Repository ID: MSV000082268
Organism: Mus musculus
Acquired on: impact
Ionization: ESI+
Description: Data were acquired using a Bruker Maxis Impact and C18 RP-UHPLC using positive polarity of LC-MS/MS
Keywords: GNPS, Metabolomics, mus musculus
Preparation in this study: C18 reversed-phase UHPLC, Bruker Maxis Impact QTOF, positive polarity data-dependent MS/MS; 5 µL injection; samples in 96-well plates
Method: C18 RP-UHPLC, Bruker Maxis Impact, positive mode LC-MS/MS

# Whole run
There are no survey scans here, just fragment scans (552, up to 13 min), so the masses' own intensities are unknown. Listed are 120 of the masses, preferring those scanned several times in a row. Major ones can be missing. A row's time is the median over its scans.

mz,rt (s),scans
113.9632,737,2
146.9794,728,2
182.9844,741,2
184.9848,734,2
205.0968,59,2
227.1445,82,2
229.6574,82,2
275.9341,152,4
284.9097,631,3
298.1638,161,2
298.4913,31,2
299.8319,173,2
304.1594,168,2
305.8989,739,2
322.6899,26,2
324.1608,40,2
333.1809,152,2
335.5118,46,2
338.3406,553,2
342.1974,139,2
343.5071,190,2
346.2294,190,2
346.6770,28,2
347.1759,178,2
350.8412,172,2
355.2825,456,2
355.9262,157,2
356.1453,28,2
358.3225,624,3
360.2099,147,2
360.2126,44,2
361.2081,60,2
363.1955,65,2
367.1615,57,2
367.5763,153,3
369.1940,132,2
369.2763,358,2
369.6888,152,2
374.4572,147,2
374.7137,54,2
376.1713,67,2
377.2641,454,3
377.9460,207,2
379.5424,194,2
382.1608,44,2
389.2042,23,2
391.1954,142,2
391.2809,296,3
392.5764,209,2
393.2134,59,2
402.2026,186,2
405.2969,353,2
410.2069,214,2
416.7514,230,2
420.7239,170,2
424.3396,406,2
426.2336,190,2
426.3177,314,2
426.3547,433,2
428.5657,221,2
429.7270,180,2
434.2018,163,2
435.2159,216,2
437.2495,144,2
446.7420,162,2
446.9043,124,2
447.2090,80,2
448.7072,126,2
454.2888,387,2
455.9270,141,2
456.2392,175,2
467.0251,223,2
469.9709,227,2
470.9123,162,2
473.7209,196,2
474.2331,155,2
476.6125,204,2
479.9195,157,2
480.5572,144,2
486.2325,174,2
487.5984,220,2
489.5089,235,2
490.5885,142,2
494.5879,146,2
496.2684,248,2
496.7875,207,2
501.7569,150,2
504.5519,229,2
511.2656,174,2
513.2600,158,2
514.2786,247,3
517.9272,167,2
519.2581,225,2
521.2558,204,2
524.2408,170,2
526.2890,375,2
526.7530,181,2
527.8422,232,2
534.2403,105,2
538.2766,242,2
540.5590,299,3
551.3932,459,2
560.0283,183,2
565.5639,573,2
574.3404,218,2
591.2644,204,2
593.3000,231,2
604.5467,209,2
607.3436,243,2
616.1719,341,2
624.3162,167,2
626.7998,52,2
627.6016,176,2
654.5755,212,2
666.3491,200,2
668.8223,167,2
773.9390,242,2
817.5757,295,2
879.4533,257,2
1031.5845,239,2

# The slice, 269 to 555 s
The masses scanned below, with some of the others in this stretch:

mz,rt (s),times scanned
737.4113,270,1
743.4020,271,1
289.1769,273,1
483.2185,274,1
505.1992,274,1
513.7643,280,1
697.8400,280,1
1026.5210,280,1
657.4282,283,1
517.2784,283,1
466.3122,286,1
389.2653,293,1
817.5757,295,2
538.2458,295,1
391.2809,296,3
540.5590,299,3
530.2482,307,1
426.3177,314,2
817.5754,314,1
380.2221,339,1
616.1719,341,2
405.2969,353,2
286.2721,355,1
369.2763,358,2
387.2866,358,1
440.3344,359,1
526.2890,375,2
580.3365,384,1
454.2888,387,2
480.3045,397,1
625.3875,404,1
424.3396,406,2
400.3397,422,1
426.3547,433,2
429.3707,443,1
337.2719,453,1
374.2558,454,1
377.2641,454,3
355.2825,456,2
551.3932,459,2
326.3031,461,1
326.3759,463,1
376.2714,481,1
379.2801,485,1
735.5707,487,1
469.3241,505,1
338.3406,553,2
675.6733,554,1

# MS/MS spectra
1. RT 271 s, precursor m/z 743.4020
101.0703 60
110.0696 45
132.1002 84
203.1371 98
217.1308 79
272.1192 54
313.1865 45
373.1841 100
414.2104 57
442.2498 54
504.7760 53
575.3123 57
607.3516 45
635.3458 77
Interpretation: Low-mass fragments fit 101.0703 C4H9N2O+.

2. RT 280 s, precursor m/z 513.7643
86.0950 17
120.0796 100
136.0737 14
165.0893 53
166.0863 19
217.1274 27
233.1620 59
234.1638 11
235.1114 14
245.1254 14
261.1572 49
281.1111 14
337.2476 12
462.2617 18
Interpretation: Low-mass fragments fit 86.0950 C5H12N+. Commonly read as 86.0950 (leucine or isoleucine immonium), though other structures fit.

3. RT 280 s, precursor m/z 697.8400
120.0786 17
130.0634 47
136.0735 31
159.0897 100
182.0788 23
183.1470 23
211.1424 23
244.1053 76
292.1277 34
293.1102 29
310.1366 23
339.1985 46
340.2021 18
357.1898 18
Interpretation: Low-mass fragments fit 159.0897 C10H11N2+, 130.0634 C9H8N+. Commonly read as 159.0897 (tryptophan immonium), 130.0634 (indole methylene), though other structures fit.

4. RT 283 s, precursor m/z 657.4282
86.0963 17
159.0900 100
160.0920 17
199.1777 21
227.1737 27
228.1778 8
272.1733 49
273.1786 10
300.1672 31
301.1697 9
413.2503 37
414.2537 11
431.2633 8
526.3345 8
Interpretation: C35H57N6O6+; most likely C35H56N6O6 as [M+H]+. No structure assigned. (p = 0.92).
Annotated peaks: 431.2633: C23H35N4O4+ | 413.2503: C23H33N4O3+ | 300.1672: C17H22N3O2+ | 272.1733: C16H22N3O+ | 227.1737: C12H23N2O2+ | 199.1777: C11H23N2O+ | 159.0900: C10H11N2+ | 86.0963: C5H12N+

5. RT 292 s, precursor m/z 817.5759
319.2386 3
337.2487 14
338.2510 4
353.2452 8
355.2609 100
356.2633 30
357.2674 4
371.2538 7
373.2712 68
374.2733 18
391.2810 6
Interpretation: Composition C48H81O10+; not identified further. (p = 1.00). Class: Steroids and steroid derivatives.
Annotated peaks: 391.2810: C24H39O4+ | 373.2712: C24H37O3+ | 371.2538: C24H35O3+ | 355.2609: C24H35O2+ | 353.2452: C24H33O2+ | 337.2487: C24H33O+

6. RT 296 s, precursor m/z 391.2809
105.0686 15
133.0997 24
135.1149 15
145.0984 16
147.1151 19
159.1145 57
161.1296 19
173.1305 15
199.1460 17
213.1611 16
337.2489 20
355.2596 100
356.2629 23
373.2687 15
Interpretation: Composition C24H39O4+; not identified further. (p = 1.00). Class: Steroids and steroid derivatives.
Annotated peaks: 373.2687: C24H37O3+ (loss of H2O) | 355.2596: C24H35O2+ (loss of 2 H2O) | 337.2489: C24H33O+ (loss of 3 H2O) | 213.1611: C16H21+ (loss of C8H18O4) | 199.1460: C15H19+ (loss of C9H20O4) | 173.1305: C13H17+ | 159.1145: C12H15+ | 147.1151: C11H15+ | 135.1149: C10H15+ | 133.0997: C10H13+ | 105.0686: C8H9+

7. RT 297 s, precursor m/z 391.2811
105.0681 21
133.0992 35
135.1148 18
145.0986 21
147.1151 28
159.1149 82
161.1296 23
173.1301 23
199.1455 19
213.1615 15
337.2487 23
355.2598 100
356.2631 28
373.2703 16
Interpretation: Composition C24H39O4+; not identified further. (p = 1.00). Class: Steroids and steroid derivatives.
Annotated peaks: 373.2703: C24H37O3+ (loss of H2O) | 355.2598: C24H35O2+ (loss of 2 H2O) | 337.2487: C24H33O+ (loss of 3 H2O) | 213.1615: C16H21+ (loss of C8H18O4) | 199.1455: C15H19+ (loss of C9H20O4) | 173.1301: C13H17+ | 159.1149: C12H15+ | 147.1151: C11H15+ | 145.0986: C11H13+ | 135.1148: C10H15+ | 133.0992: C10H13+ | 105.0681: C8H9+

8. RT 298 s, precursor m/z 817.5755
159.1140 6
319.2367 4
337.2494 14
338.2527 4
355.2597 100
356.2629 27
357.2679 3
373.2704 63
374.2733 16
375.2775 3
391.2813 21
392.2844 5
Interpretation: Composition C48H81O10+; not identified further. (p = 1.00). Class: Steroids and steroid derivatives.
Annotated peaks: 391.2813: C24H39O4+ | 373.2704: C24H37O3+ | 355.2597: C24H35O2+ | 337.2494: C24H33O+

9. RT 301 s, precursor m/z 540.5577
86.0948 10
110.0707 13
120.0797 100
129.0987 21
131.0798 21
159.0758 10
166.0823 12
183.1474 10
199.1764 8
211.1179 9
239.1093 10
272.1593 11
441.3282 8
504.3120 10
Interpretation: Low-mass fragments fit 131.0798 C5H11N2O2+, 86.0948 C5H12N+.

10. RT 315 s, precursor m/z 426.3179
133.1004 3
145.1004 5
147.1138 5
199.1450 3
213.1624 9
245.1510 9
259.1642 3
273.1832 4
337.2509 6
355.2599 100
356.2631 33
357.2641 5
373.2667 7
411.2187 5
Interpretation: cholic acid, CC(CCC(=O)O)C1CCC2C3C(O)CC4CC(O)CCC4(C)C3CC(O)C12C or a close isomer (C24H40O5, [M+NH4]+). (p = 0.98). Class: Steroids and steroid derivatives.
Annotated peaks: 355.2599: C24H35O2+ | 337.2509: C24H33O+ | 213.1624: C16H21+ | 145.1004: C11H13+
Candidates for C24H40O5 [M+NH4]+, with the chance of each: cholic acid, CC(CCC(=O)O)C1CCC2C3C(O)CC4CC(O)CCC4(C)C3CC(O)C12C 45% | Muricholic acid, CC(CCC(=O)O)C1CCC2C3C(O)C(O)C4CC(O)CCC4(C)C3CCC12C 10% | CC(CCC(=O)O)C1C(O)CC2C3C(O)CC4CCCCC4(C)C3CC(O)C21C 7% | CC(CCC(=O)O)C1CC(O)C2C3CCC4CC(O)CCC4(C)C3C(O)CC12C 5% | 1,3,12-Trihydroxycholan-24-oic acid, CC(CCC(=O)O)C1CCC2C3CCC4CC(O)CC(O)C4(C)C3CC(O)C12C 4% | something else 29%

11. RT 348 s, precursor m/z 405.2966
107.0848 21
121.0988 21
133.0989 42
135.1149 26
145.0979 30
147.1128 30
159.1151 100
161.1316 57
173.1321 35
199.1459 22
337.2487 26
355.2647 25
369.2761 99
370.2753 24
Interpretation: Composition C25H41O4+; not identified further. (p = 1.00). Class: Steroids and steroid derivatives.
Annotated peaks: 369.2761: C25H37O2+ (loss of 2 H2O) | 337.2487: C24H33O+ | 199.1459: C15H19+ | 173.1321: C13H17+ | 161.1316: C12H17+ | 159.1151: C12H15+ | 135.1149: C10H15+ | 133.0989: C10H13+ | 121.0988: C9H13+ | 107.0848: C8H11+

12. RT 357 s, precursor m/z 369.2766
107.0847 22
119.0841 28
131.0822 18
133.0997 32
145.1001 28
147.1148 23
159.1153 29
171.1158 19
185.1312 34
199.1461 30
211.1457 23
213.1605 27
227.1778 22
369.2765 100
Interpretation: Composition C25H37O2+; not identified further. (p = 1.00). Class: Steroids and steroid derivatives.
Annotated peaks: 369.2765: precursor | 227.1778: C17H23+ (loss of C8H14O2) | 213.1605: C16H21+ (loss of C9H16O2) | 211.1457: C16H19+ (loss of C9H18O2) | 199.1461: C15H19+ (loss of C10H18O2) | 185.1312: C14H17+ (loss of C11H20O2) | 171.1158: C13H15+ (loss of C12H22O2) | 159.1153: C12H15+ | 147.1148: C11H15+ | 145.1001: C11H13+ | 133.0997: C10H13+ | 119.0841: C9H11+ | 107.0847: C8H11+

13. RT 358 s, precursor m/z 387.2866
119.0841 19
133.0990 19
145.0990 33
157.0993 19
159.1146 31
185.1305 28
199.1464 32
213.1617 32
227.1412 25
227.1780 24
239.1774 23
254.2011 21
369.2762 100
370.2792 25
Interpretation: Composition C25H39O3+; not identified further. (p = 1.00). Class: Steroids and steroid derivatives.
Annotated peaks: 369.2762: C25H37O2+ (loss of H2O) | 254.2011: C19H26+• | 239.1774: C18H23+ (loss of C7H16O3) | 227.1780: C17H23+ (loss of C8H16O3) | 227.1412: C16H19O+ (loss of C9H20O2) | 213.1617: C16H21+ (loss of C9H18O3) | 199.1464: C15H19+ (loss of C10H20O3) | 185.1305: C14H17+ | 159.1146: C12H15+ | 157.0993: C12H13+ | 145.0990: C11H13+ | 133.0990: C10H13+ | 119.0841: C9H11+

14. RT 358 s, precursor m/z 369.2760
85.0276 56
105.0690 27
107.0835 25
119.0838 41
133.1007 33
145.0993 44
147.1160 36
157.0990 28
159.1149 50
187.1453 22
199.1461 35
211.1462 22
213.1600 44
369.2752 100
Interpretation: Composition C25H37O2+; not identified further. (p = 0.96).
Annotated peaks: 369.2752: precursor | 211.1462: C16H19+ (loss of C9H18O2) | 199.1461: C15H19+ (loss of C10H18O2) | 187.1453: C14H19+ (loss of C11H18O2) | 159.1149: C12H15+ | 157.0990: C12H13+ | 147.1160: C11H15+ | 145.0993: C11H13+ | 133.1007: C10H13+ | 119.0838: C9H11+ | 107.0835: C8H11+ | 105.0690: C8H9+ | 85.0276: C4H5O2+

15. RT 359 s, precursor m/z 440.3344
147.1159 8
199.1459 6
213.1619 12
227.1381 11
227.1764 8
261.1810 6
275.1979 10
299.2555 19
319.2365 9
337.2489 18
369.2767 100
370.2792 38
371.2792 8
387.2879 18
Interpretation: [M+NH4]+ of C25H42O5; probably Cholic Acid, Methyl Ester, COC(=O)CCC(C)C1CCC2C3C(O)CC4CC(O)CCC4(C)C3CC(O)C12C or a near isomer. (p = 0.84). Class: Steroids and steroid derivatives.
Annotated peaks: 387.2879: C25H39O3+ (loss of 2 H2O + NH3) | 369.2767: C25H37O2+ | 337.2489: C24H33O+ | 299.2555: C18H35O3+ (loss of C7H11NO2) | 227.1764: C17H23+ | 213.1619: C16H21+ | 199.1459: C15H19+ | 147.1159: C11H15+
Candidates for C25H42O5 [M+NH4]+, with the chance of each: Cholic Acid, Methyl Ester, COC(=O)CCC(C)C1CCC2C3C(O)CC4CC(O)CCC4(C)C3CC(O)C12C 25% | CC(CC(C)C1CCC2C3C(O)CC4CC(O)CCC4(C)C3CC(O)C12C)C(=O)O 6% | COC(=O)CCC(C)C1CC(O)C2C3C(O)CC4CC(O)CCC4(C)C3CCC12C 3% | something else 66%

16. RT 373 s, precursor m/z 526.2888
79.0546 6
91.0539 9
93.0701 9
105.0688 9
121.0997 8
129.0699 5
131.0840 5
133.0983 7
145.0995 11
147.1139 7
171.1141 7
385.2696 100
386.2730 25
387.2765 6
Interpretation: lysophosphatidylethanolamine; LPE 22:6; C27H44NO7P; [M+H]+.
Annotated peaks: 385.2696: C25H37O3+ (loss of C2H8NO4P) | 171.1141: C13H15+ | 145.0995: C11H13+ | 131.0840: C10H11+ | 121.0997: C9H13+ | 105.0688: C8H9+ | 93.0701: C7H9+ | 91.0539: C7H7+ | 79.0546: C6H7+

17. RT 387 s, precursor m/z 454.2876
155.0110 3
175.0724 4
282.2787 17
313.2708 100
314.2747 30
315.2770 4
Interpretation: LPE 16:0, C21H44NO7P, [M+H]+; lysophosphatidylethanolamine by its class-specific fragments. The spectrum gives chain length, not branching or attachment site.
Annotated peaks: 313.2708: C19H37O3+ (loss of C2H8NO4P) | 282.2787: C18H36NO+ (loss of C3H9O6P)

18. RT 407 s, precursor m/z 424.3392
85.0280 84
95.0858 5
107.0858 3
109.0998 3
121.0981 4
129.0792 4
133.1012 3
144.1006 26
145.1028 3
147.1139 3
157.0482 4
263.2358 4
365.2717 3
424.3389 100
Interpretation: Lipid CAR 18:2 (C25H46NO4, [M]+); chains and positions are not fixed. (p = 0.92).
Annotated peaks: 424.3389: precursor | 263.2358: C18H31O+ (loss of C7H15NO3) | 157.0482: C7H9O4+ | 144.1006: C7H14NO2+ | 95.0858: C7H11+ | 85.0280: C4H5O2+

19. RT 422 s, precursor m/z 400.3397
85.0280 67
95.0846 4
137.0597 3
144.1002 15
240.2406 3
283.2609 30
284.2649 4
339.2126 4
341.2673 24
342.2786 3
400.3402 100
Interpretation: Level 3: CAR 16:0 | C23H45NO4 | [M+H]+.
Annotated peaks: 400.3402: precursor | 341.2673: C20H37O4+ (loss of C3H9N) | 283.2609: C18H35O2+ (loss of C5H11NO2) | 144.1002: C7H14NO2+ | 95.0846: C7H11+ | 85.0280: C4H5O2+

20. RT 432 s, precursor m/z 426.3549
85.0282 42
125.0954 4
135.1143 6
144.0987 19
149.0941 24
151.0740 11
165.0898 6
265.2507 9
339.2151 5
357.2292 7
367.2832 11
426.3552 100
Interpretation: Composition C25H48NO4+; not identified further. (p = 1.00). Class: Fatty Acyls.
Annotated peaks: 426.3552: precursor | 367.2832: C22H39O4+ (loss of C3H9N) | 265.2507: C18H33O+ (loss of C7H15NO3) | 165.0898: C10H13O2+ | 151.0740: C9H11O2+ | 149.0941: C10H13O+ | 125.0954: C8H13O+ | 85.0282: C4H5O2+

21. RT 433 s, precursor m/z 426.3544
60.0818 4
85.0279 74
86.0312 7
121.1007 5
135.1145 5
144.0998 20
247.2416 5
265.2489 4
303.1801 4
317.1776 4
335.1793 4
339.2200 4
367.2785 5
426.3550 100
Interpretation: acylcarnitine; CAR 18:1; C25H47NO4; [M+H]+. Double-bond position and branching are not determined.
Annotated peaks: 426.3550: precursor | 367.2785: C22H39O4+ (loss of C3H9N) | 265.2489: C18H33O+ (loss of C7H15NO3) | 144.0998: C7H14NO2+ | 135.1145: C10H15+ | 121.1007: C9H13+ | 85.0279: C4H5O2+

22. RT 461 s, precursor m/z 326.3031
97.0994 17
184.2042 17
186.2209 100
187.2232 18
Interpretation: Composition C20H40NO2+; not identified further. (p = 1.00).
Annotated peaks: 186.2209: C12H28N+ (loss of C8H12O2) | 184.2042: C12H26N+ (loss of C8H14O2) | 97.0994: C7H13+

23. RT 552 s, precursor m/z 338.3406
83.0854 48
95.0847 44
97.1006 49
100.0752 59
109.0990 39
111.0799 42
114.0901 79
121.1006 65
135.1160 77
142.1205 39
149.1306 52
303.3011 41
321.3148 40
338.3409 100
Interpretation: Composition C22H44NO+; not identified further. (p = 1.00). Class: Fatty Acyls.
Annotated peaks: 338.3409: precursor | 303.3011: C22H39+ (loss of H2O + NH3) | 149.1306: C11H17+ | 142.1205: C8H16NO+ (loss of C14H28) | 135.1160: C10H15+ | 121.1006: C9H13+ | 114.0901: C6H12NO+ | 111.0799: C7H11O+ | 109.0990: C8H13+ | 100.0752: C5H10NO+ | 97.1006: C7H13+ | 95.0847: C7H11+ | 83.0854: C6H11+

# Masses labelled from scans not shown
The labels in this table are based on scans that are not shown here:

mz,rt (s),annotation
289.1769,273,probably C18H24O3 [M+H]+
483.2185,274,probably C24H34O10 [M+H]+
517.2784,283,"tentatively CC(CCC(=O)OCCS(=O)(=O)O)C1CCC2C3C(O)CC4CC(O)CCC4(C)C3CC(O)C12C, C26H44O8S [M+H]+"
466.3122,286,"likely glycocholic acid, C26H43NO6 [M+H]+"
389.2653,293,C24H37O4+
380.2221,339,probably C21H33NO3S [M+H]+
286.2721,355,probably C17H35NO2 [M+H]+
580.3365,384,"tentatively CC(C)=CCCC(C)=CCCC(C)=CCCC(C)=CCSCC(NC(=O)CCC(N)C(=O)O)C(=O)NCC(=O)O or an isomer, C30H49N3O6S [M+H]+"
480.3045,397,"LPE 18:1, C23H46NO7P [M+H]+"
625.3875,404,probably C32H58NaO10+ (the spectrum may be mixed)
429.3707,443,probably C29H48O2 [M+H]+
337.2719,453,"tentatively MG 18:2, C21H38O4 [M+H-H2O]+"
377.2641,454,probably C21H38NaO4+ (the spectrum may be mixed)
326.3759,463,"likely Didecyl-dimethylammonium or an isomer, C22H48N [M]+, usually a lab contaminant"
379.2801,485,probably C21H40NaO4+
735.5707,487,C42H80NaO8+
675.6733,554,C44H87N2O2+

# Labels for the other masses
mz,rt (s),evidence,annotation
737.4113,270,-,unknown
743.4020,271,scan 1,unknown
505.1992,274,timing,probably [M+Na]+ of the molecule that gives 483.2185 (C24H34O10)
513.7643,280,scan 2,unknown
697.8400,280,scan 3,unknown
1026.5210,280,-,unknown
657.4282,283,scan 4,probably C35H56N6O6 [M+H]+
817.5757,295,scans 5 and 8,C48H81O10+
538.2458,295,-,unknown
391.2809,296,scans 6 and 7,C24H39O4+
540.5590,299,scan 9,unknown
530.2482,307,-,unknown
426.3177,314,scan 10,"cholic acid or an isomer, C24H40O5 [M+NH4]+"
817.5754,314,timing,probably [2M+H]+ of the molecule that gives 426.3177 (cholic acid or an isomer)
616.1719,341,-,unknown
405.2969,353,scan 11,C25H41O4+
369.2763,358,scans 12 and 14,C25H37O2+
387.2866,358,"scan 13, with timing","probably [M+H-2H2O]+ of the molecule that gives 440.3344 (likely Cholic Acid, Methyl Ester or an isomer)"
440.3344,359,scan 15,"likely Cholic Acid, Methyl Ester or an isomer, C25H42O5 [M+NH4]+"
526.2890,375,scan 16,"LPE 22:6, C27H44NO7P [M+H]+"
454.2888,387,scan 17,"LPE 16:0, C21H44NO7P [M+H]+"
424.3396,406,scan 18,"CAR 18:2, C25H46NO4 [M]+"
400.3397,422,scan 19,"CAR 16:0, C23H45NO4 [M+H]+"
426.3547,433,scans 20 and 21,"CAR 18:1, C25H47NO4 [M+H]+"
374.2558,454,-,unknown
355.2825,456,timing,probably [M+H]+ of the molecule that gives 337.2719 (tentatively MG 18:2)
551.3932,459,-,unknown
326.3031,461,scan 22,C20H40NO2+
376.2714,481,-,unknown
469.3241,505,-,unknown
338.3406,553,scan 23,C22H44NO+

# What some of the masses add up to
- At 274 s, 2 masses probably come from one molecule, C24H34O10: 483.2185 [M+H]+ and 505.1992 [M+Na]+.
- At 314 s, 2 masses probably come from one molecule, cholic acid or an isomer (C24H40O5): 426.3177 [M+NH4]+ and 817.5754 [2M+H]+.
- At 359 s, 2 masses probably come from one molecule, likely Cholic Acid, Methyl Ester or an isomer (C25H42O5): 440.3344 [M+NH4]+ and 387.2866 [M+H-2H2O]+.
- At 453 s, 2 masses probably come from one molecule, tentatively MG 18:2 (C21H38O4): 337.2719 [M+H-H2O]+ and 355.2825 [M+H]+.